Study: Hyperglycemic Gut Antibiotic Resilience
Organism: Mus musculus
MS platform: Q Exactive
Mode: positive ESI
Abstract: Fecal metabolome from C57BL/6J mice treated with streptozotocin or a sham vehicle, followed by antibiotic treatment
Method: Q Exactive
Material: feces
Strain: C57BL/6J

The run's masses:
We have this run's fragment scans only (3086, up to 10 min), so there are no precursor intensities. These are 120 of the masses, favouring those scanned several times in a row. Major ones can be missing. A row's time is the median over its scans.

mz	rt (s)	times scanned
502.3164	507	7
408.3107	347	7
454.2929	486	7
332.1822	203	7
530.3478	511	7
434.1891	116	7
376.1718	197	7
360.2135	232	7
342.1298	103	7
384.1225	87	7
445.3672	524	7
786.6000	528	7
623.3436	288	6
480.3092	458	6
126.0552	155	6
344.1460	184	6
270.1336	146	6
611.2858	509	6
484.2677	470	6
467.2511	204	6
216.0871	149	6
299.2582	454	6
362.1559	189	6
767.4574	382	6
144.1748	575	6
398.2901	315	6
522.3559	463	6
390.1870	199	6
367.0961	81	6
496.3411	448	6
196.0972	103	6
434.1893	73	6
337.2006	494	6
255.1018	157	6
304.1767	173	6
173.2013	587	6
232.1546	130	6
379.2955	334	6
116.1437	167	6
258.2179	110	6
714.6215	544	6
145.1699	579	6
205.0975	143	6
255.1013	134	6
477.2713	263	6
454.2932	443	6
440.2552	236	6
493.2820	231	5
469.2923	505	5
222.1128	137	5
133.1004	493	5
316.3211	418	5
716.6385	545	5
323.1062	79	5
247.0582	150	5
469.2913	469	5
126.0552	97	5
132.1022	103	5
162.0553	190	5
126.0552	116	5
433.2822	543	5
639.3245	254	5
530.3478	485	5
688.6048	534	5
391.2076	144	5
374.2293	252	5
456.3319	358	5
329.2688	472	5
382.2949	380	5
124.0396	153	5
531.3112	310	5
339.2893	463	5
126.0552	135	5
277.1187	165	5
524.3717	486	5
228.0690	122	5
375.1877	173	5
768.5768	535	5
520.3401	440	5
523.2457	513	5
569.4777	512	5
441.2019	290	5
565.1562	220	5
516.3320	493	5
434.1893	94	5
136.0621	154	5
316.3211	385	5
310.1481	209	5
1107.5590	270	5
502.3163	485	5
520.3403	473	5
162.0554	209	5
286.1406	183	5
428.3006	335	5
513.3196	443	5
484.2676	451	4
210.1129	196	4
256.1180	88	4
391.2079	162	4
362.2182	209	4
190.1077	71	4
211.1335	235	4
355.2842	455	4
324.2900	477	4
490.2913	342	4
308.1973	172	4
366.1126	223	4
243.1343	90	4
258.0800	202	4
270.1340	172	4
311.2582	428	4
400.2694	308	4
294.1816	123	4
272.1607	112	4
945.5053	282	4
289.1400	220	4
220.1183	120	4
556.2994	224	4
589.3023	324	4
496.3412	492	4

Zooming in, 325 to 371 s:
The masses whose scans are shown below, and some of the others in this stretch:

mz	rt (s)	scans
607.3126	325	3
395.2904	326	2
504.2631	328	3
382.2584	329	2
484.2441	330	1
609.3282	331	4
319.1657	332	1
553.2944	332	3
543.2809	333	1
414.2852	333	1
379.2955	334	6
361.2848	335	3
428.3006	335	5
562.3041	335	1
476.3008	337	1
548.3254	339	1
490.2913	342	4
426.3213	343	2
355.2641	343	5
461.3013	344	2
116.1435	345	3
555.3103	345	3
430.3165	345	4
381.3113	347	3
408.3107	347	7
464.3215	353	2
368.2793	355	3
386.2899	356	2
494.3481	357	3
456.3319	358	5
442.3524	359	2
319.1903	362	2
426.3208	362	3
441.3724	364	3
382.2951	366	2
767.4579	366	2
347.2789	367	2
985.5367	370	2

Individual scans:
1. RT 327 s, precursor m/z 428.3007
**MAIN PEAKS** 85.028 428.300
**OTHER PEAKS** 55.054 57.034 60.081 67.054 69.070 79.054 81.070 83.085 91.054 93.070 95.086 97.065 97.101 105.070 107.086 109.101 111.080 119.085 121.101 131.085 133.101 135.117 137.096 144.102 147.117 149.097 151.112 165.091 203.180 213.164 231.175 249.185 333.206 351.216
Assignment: CAR 16:2;O2, C23H41NO6, [M+H]+; acylcarnitine by its class-specific fragments.
Peak formulas, by exact mass: 428.300 C23H42NO6+ precursor; 351.216 C20H31O5+; 249.185 C16H25O2+ loss of C7H17NO4; 165.091 C10H13O2+; 144.102 C7H14NO2+; 137.096 C9H13O+; 135.117 C10H15+; 133.101 C10H13+; 121.101 C9H13+; 107.086 C8H11+; 95.086 C7H11+; 93.070 C7H9+; 91.054 C7H7+; 85.028 C4H5O2+; 81.070 C6H9+; 79.054 C6H7+; 69.070 C5H9+; 67.054 C5H7+; 60.081 C3H10N+

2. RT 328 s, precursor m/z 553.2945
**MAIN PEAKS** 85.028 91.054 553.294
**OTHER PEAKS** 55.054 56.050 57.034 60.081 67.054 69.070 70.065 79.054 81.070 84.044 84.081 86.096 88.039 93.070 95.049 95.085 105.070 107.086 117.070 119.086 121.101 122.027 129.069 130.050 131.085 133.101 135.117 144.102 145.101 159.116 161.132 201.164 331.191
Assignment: The ion is C26H46N2NaO7S+. Another ion of the same compound would help confirm this.
Peak formulas, by exact mass: 553.294 C26H46N2NaO7S+ precursor; 331.191 C15H32NaO4S+; 201.164 C15H21+; 161.132 C12H17+; 145.101 C11H13+; 144.102 C7H14NO2+; 131.085 C10H11+; 130.050 C5H8NO3+; 122.027 C3H8NO2S+; 121.101 C9H13+; 119.086 C9H11+; 117.070 C9H9+; 107.086 C8H11+; 105.070 C8H9+; 95.085 C7H11+; 95.049 C6H7O+; 93.070 C7H9+; 91.054 C7H7+; 85.028 C4H5O2+; 84.081 C5H10N+; 84.044 C4H6NO+; 81.070 C6H9+; 79.054 C6H7+; 67.054 C5H7+; 60.081 C3H10N+; 55.054 C4H7+

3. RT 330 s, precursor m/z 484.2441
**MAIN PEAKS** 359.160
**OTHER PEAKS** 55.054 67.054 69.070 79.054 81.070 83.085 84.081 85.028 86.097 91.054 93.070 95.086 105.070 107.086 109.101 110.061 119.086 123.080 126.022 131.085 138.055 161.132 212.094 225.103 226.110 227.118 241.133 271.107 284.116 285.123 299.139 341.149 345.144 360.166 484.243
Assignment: Best ion formula, uncertain: C26H34N3O6+. The call may need more than this one scan.
Peak formulas, by exact mass: 484.243 C26H34N3O6+ precursor; 359.160 C19H23N2O5+ loss of C7H11NO; 345.144 C18H21N2O5+ loss of C8H13NO; 285.123 C16H17N2O3+ loss of C10H17NO3; 227.118 C14H15N2O+; 91.054 C7H7+

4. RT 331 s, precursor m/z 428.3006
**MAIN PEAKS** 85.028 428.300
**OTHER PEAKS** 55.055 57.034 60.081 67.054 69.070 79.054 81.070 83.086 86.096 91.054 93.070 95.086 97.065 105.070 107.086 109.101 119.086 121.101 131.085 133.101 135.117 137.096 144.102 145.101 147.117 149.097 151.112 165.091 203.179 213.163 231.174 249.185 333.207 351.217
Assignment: acylcarnitine; CAR 16:2;O2; C23H41NO6; [M+H]+.
Peak formulas, by exact mass: 428.300 C23H42NO6+ precursor; 351.217 C20H31O5+; 249.185 C16H25O2+ loss of C7H17NO4; 165.091 C10H13O2+; 144.102 C7H14NO2+; 137.096 C9H13O+; 135.117 C10H15+; 133.101 C10H13+; 121.101 C9H13+; 119.086 C9H11+; 109.101 C8H13+; 107.086 C8H11+; 95.086 C7H11+; 93.070 C7H9+; 91.054 C7H7+; 85.028 C4H5O2+; 81.070 C6H9+; 79.054 C6H7+; 67.054 C5H7+; 60.081 C3H10N+; 57.034 C3H5O+

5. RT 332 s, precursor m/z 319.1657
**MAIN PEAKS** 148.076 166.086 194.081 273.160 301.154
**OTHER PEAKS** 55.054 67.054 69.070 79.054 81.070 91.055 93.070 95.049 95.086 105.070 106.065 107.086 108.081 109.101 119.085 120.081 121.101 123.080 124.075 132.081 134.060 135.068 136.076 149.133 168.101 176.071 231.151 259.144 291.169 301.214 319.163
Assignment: C17H23N2O4+; most likely C17H22N2O4 as [M+H]+. No structure assigned.
Peak formulas, by exact mass: 319.163 C17H23N2O4+ precursor; 301.154 C17H21N2O3+ loss of H2O; 291.169 C16H23N2O3+ loss of CO; 273.160 C16H21N2O2+ loss of CH2O2; 194.081 C10H12NO3+ loss of C7H11NO; 176.071 C10H10NO2+ loss of C7H13NO2; 168.101 C9H14NO2+ loss of C8H9NO2; 166.086 C9H12NO2+ loss of C8H11NO2; 148.076 C9H10NO+ loss of C8H13NO3; 136.076 C8H10NO+ loss of C9H13NO3; 134.060 C8H8NO+ loss of C9H15NO3; 132.081 C9H10N+ loss of C8H13NO4; 124.075 C7H10NO+ loss of C10H13NO3; 120.081 C8H10N+ loss of C9H13NO4; 119.085 C9H11+; 109.101 C8H13+; 107.086 C8H11+; 106.065 C7H8N+; 105.070 C8H9+; 95.086 C7H11+; 93.070 C7H9+; 91.055 C7H7+; 81.070 C6H9+; 79.054 C6H7+; 69.070 C5H9+; 67.054 C5H7+; 55.054 C4H7+

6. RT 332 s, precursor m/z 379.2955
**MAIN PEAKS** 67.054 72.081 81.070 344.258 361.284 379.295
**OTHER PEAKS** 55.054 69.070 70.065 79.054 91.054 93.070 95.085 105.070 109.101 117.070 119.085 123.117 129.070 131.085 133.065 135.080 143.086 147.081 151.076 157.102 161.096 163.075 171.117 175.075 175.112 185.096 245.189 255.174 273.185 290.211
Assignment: C22H39N2O3+; most likely C22H38N2O3 as [M+H]+. No structure assigned.
Peak formulas, by exact mass: 379.295 C22H39N2O3+ precursor; 361.284 C22H37N2O2+ loss of H2O; 344.258 C22H34NO2+ loss of H2O + NH3; 290.211 C18H28NO2+ loss of C4H11NO; 245.189 C17H25O+ loss of C5H14N2O2; 175.112 C12H15O+; 175.075 C11H11O2+; 171.117 C13H15+; 163.075 C10H11O2+; 161.096 C11H13O+; 157.102 C12H13+; 151.076 C9H11O2+; 147.081 C10H11O+; 143.086 C11H11+; 135.080 C9H11O+; 129.070 C10H9+; 119.085 C9H11+; 117.070 C9H9+; 109.101 C8H13+; 105.070 C8H9+; 95.085 C7H11+; 93.070 C7H9+; 91.054 C7H7+; 81.070 C6H9+; 79.054 C6H7+; 72.081 C4H10N+; 70.065 C4H8N+; 69.070 C5H9+; 67.054 C5H7+; 55.054 C4H7+

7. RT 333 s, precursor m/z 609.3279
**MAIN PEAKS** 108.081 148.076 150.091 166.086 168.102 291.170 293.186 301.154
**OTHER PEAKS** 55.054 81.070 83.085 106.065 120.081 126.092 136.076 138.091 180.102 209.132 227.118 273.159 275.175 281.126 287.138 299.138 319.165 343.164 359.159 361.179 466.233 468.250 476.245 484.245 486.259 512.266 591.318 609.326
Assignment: C33H45N4O7+; most likely C33H44N4O7 as [M+H]+. No structure assigned. Class: Tetrapyrroles and derivatives.
Peak formulas, by exact mass: 609.326 C33H45N4O7+ precursor; 591.318 C33H43N4O6+ loss of H2O; 512.266 C29H38NO7+ loss of C4H7N3; 486.259 C26H36N3O6+ loss of C7H9NO; 484.245 C26H34N3O6+ loss of C7H11NO; 466.233 C26H32N3O5+ loss of C7H13NO2; 359.159 C19H23N2O5+; 343.164 C19H23N2O4+; 301.154 C17H21N2O3+; 299.138 C17H19N2O3+; 293.186 C16H25N2O3+; 291.170 C16H23N2O3+; 275.175 C16H23N2O2+; 273.159 C16H21N2O2+; 209.132 C16H17+; 180.102 C10H14NO2+; 168.102 C9H14NO2+; 166.086 C9H12NO2+; 150.091 C9H12NO+; 148.076 C9H10NO+; 126.092 C7H12NO+; 108.081 C7H10N+; 106.065 C7H8N+; 83.085 C6H11+; 55.054 C4H7+

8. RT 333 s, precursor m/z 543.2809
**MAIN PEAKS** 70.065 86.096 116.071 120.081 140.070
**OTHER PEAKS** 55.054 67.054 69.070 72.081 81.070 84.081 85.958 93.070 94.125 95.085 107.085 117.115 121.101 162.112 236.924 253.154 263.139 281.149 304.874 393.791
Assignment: Small ions: 162.112 C7H16NO3+, 140.070 C7H10NO2+, 120.081 C8H10N+, 116.071 C5H10NO2+, 93.070 C7H9+, 86.096 C5H12N+, 70.065 C4H8N+. Formula candidates: C28H39N4O7+, score 0.10.

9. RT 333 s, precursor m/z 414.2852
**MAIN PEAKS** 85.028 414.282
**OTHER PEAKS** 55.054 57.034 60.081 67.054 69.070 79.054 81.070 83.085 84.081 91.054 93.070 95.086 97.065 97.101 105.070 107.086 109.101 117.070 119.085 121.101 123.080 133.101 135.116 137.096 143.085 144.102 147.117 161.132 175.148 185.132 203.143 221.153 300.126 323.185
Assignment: Level 3: CAR 15:2;O2 | C22H39NO6 | [M+H]+.
Peak formulas, by exact mass: 414.282 C22H40NO6+ precursor; 221.153 C14H21O2+ loss of C8H19NO4; 144.102 C7H14NO2+; 119.085 C9H11+; 95.086 C7H11+; 93.070 C7H9+; 85.028 C4H5O2+; 81.070 C6H9+; 69.070 C5H9+; 67.054 C5H7+; 60.081 C3H10N+; 55.054 C4H7+

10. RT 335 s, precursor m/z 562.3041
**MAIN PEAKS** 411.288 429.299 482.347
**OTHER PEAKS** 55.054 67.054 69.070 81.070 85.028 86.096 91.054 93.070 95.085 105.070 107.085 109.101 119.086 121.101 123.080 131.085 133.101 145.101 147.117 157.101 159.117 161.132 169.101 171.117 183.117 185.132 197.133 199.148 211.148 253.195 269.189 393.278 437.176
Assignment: Best ion formula, uncertain: C27H48NO9S+.
Peak formulas, by exact mass: 482.347 C27H48NO6+ loss of SO3; 269.189 C19H25O+; 253.195 C19H25+; 211.148 C16H19+; 199.148 C15H19+; 197.133 C15H17+; 185.132 C14H17+; 183.117 C14H15+; 171.117 C13H15+; 169.101 C13H13+; 161.132 C12H17+; 159.117 C12H15+; 157.101 C12H13+; 147.117 C11H15+; 145.101 C11H13+; 133.101 C10H13+; 131.085 C10H11+; 123.080 C8H11O+; 121.101 C9H13+; 119.086 C9H11+; 109.101 C8H13+; 107.085 C8H11+; 105.070 C8H9+; 95.085 C7H11+; 93.070 C7H9+; 91.054 C7H7+; 85.028 C4H5O2+; 81.070 C6H9+; 69.070 C5H9+; 67.054 C5H7+

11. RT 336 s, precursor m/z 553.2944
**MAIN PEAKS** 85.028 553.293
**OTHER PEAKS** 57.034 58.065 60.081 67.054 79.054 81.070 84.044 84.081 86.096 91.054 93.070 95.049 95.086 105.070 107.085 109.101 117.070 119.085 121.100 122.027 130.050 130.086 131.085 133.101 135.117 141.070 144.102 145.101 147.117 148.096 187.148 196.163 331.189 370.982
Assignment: Best ion formula, uncertain: C26H46N2NaO7S+. Another ion of the same compound would help confirm this.
Peak formulas, by exact mass: 553.293 C26H46N2NaO7S+ precursor; 331.189 C18H28NaO4+; 145.101 C11H13+; 144.102 C7H14NO2+; 131.085 C10H11+; 130.086 C6H12NO2+; 122.027 C3H8NO2S+; 119.085 C9H11+; 117.070 C9H9+; 107.085 C8H11+; 105.070 C8H9+; 95.086 C7H11+; 93.070 C7H9+; 91.054 C7H7+; 85.028 C4H5O2+; 84.081 C5H10N+; 81.070 C6H9+; 79.054 C6H7+; 67.054 C5H7+; 60.081 C3H10N+

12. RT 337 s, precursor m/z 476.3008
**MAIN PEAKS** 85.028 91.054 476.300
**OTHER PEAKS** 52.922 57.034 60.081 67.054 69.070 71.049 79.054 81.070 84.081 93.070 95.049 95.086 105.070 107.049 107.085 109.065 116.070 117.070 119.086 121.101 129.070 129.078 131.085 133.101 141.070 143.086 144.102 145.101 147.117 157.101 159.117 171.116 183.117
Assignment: Tentatively the lipid CAR 20:6;O2 (C27H41NO6, [M+H]+).
Peak formulas, by exact mass: 476.300 C27H42NO6+ precursor; 159.117 C12H15+; 157.101 C12H13+; 145.101 C11H13+; 144.102 C7H14NO2+; 133.101 C10H13+; 131.085 C10H11+; 129.070 C10H9+; 119.086 C9H11+; 117.070 C9H9+; 116.070 C5H10NO2+; 107.085 C8H11+; 105.070 C8H9+; 95.086 C7H11+; 95.049 C6H7O+; 93.070 C7H9+; 91.054 C7H7+; 85.028 C4H5O2+; 84.081 C5H10N+; 81.070 C6H9+; 79.054 C6H7+; 67.054 C5H7+; 60.081 C3H10N+; 57.034 C3H5O+

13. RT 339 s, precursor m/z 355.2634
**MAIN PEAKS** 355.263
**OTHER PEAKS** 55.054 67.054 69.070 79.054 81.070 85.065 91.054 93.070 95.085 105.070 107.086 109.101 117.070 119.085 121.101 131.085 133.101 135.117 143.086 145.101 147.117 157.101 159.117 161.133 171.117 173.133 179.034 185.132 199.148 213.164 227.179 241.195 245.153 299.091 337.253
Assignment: The ion is C24H35O2+. Class: Steroids and steroid derivatives. May be an in-source fragment.
Peak formulas, by exact mass: 355.263 C24H35O2+ precursor; 337.253 C24H33O+ loss of H2O; 245.153 C16H21O2+ loss of C8H14; 241.195 C18H25+ loss of C6H10O2; 227.179 C17H23+ loss of C7H12O2; 213.164 C16H21+ loss of C8H14O2; 199.148 C15H19+ loss of C9H16O2; 185.132 C14H17+ loss of C10H18O2; 173.133 C13H17+ loss of C11H18O2; 171.117 C13H15+ loss of C11H20O2; 161.133 C12H17+ loss of C12H18O2; 159.117 C12H15+ loss of C12H20O2; 157.101 C12H13+ loss of C12H22O2; 147.117 C11H15+; 145.101 C11H13+; 143.086 C11H11+; 135.117 C10H15+; 133.101 C10H13+; 131.085 C10H11+; 121.101 C9H13+; 119.085 C9H11+; 117.070 C9H9+; 109.101 C8H13+; 107.086 C8H11+; 105.070 C8H9+; 95.085 C7H11+; 93.070 C7H9+; 91.054 C7H7+; 85.065 C5H9O+; 81.070 C6H9+; 79.054 C6H7+; 69.070 C5H9+; 67.054 C5H7+; 55.054 C4H7+

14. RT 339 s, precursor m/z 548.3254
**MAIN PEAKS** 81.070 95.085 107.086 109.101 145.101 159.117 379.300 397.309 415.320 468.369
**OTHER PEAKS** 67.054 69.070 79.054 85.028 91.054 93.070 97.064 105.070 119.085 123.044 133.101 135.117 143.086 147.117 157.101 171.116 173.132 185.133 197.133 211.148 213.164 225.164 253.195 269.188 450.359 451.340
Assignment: The ion is C27H50NO8S+. Class: Steroids and steroid derivatives.
Peak formulas, by exact mass: 468.369 C27H50NO5+ loss of SO3; 451.340 C27H47O5+ loss of H3NO3S; 450.359 C27H48NO4+ loss of H2O4S; 253.195 C19H25+; 225.164 C17H21+; 213.164 C16H21+; 211.148 C16H19+; 197.133 C15H17+; 185.133 C14H17+; 173.132 C13H17+; 171.116 C13H15+; 159.117 C12H15+; 157.101 C12H13+; 147.117 C11H15+; 145.101 C11H13+; 143.086 C11H11+; 135.117 C10H15+; 133.101 C10H13+; 123.044 C7H7O2+; 119.085 C9H11+; 109.101 C8H13+; 107.086 C8H11+; 105.070 C8H9+; 97.064 C6H9O+; 95.085 C7H11+; 93.070 C7H9+; 91.054 C7H7+; 85.028 C4H5O2+; 81.070 C6H9+; 79.054 C6H7+; 69.070 C5H9+; 67.054 C5H7+

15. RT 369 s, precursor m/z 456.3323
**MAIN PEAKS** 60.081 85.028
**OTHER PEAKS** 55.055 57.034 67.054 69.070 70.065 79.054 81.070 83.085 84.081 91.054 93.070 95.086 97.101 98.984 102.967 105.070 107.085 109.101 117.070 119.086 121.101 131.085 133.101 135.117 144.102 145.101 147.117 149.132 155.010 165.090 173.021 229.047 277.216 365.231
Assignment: CAR 18:2;O2, C25H45NO6, [M+H]+; acylcarnitine by its class-specific fragments.
Peak formulas, by exact mass: 144.102 C7H14NO2+; 135.117 C10H15+; 121.101 C9H13+; 107.085 C8H11+; 105.070 C8H9+; 95.086 C7H11+; 93.070 C7H9+; 91.054 C7H7+; 85.028 C4H5O2+; 83.085 C6H11+; 81.070 C6H9+; 79.054 C6H7+; 69.070 C5H9+; 67.054 C5H7+; 60.081 C3H10N+; 57.034 C3H5O+; 55.055 C4H7+

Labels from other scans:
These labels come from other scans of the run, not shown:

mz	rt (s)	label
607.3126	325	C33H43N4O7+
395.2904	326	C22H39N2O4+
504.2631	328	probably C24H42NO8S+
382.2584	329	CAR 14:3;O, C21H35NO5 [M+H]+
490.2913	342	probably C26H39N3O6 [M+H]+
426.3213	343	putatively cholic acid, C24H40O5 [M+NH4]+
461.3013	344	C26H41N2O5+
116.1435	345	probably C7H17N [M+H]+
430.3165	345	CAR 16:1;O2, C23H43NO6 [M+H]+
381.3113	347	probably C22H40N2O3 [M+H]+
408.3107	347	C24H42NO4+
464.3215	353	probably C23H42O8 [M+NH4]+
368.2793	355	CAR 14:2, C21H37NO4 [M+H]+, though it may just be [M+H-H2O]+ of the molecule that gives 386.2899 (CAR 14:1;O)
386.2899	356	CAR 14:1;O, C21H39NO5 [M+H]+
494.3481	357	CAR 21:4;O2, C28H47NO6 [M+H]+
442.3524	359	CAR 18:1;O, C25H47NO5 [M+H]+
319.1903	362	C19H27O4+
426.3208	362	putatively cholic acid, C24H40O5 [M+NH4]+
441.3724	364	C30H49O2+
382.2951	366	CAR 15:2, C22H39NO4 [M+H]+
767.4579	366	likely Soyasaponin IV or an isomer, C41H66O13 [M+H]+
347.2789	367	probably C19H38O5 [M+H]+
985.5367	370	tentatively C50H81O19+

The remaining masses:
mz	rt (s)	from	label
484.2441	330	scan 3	tentatively C26H34N3O6+
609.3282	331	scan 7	probably C33H44N4O7 [M+H]+
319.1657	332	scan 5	probably C17H22N2O4 [M+H]+
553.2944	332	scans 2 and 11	probably C26H46N2NaO7S+
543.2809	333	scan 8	unknown
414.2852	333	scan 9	CAR 15:2;O2, C22H39NO6 [M+H]+
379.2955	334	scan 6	probably C22H38N2O3 [M+H]+
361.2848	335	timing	probably [M+H-H2O]+ of the molecule that gives 379.2955 (C22H38N2O3)
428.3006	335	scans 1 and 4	CAR 16:2;O2, C23H41NO6 [M+H]+
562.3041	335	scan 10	tentatively C27H48NO9S+
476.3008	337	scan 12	tentatively CAR 20:6;O2, C27H41NO6 [M+H]+
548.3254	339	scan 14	C27H50NO8S+
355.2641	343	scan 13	C24H35O2+
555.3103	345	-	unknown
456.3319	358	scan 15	CAR 18:2;O2, C25H45NO6 [M+H]+

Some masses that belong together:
- At 334 s, 2 masses probably come from one molecule, C22H38N2O3: 379.2955 [M+H]+ and 361.2848 [M+H-H2O]+.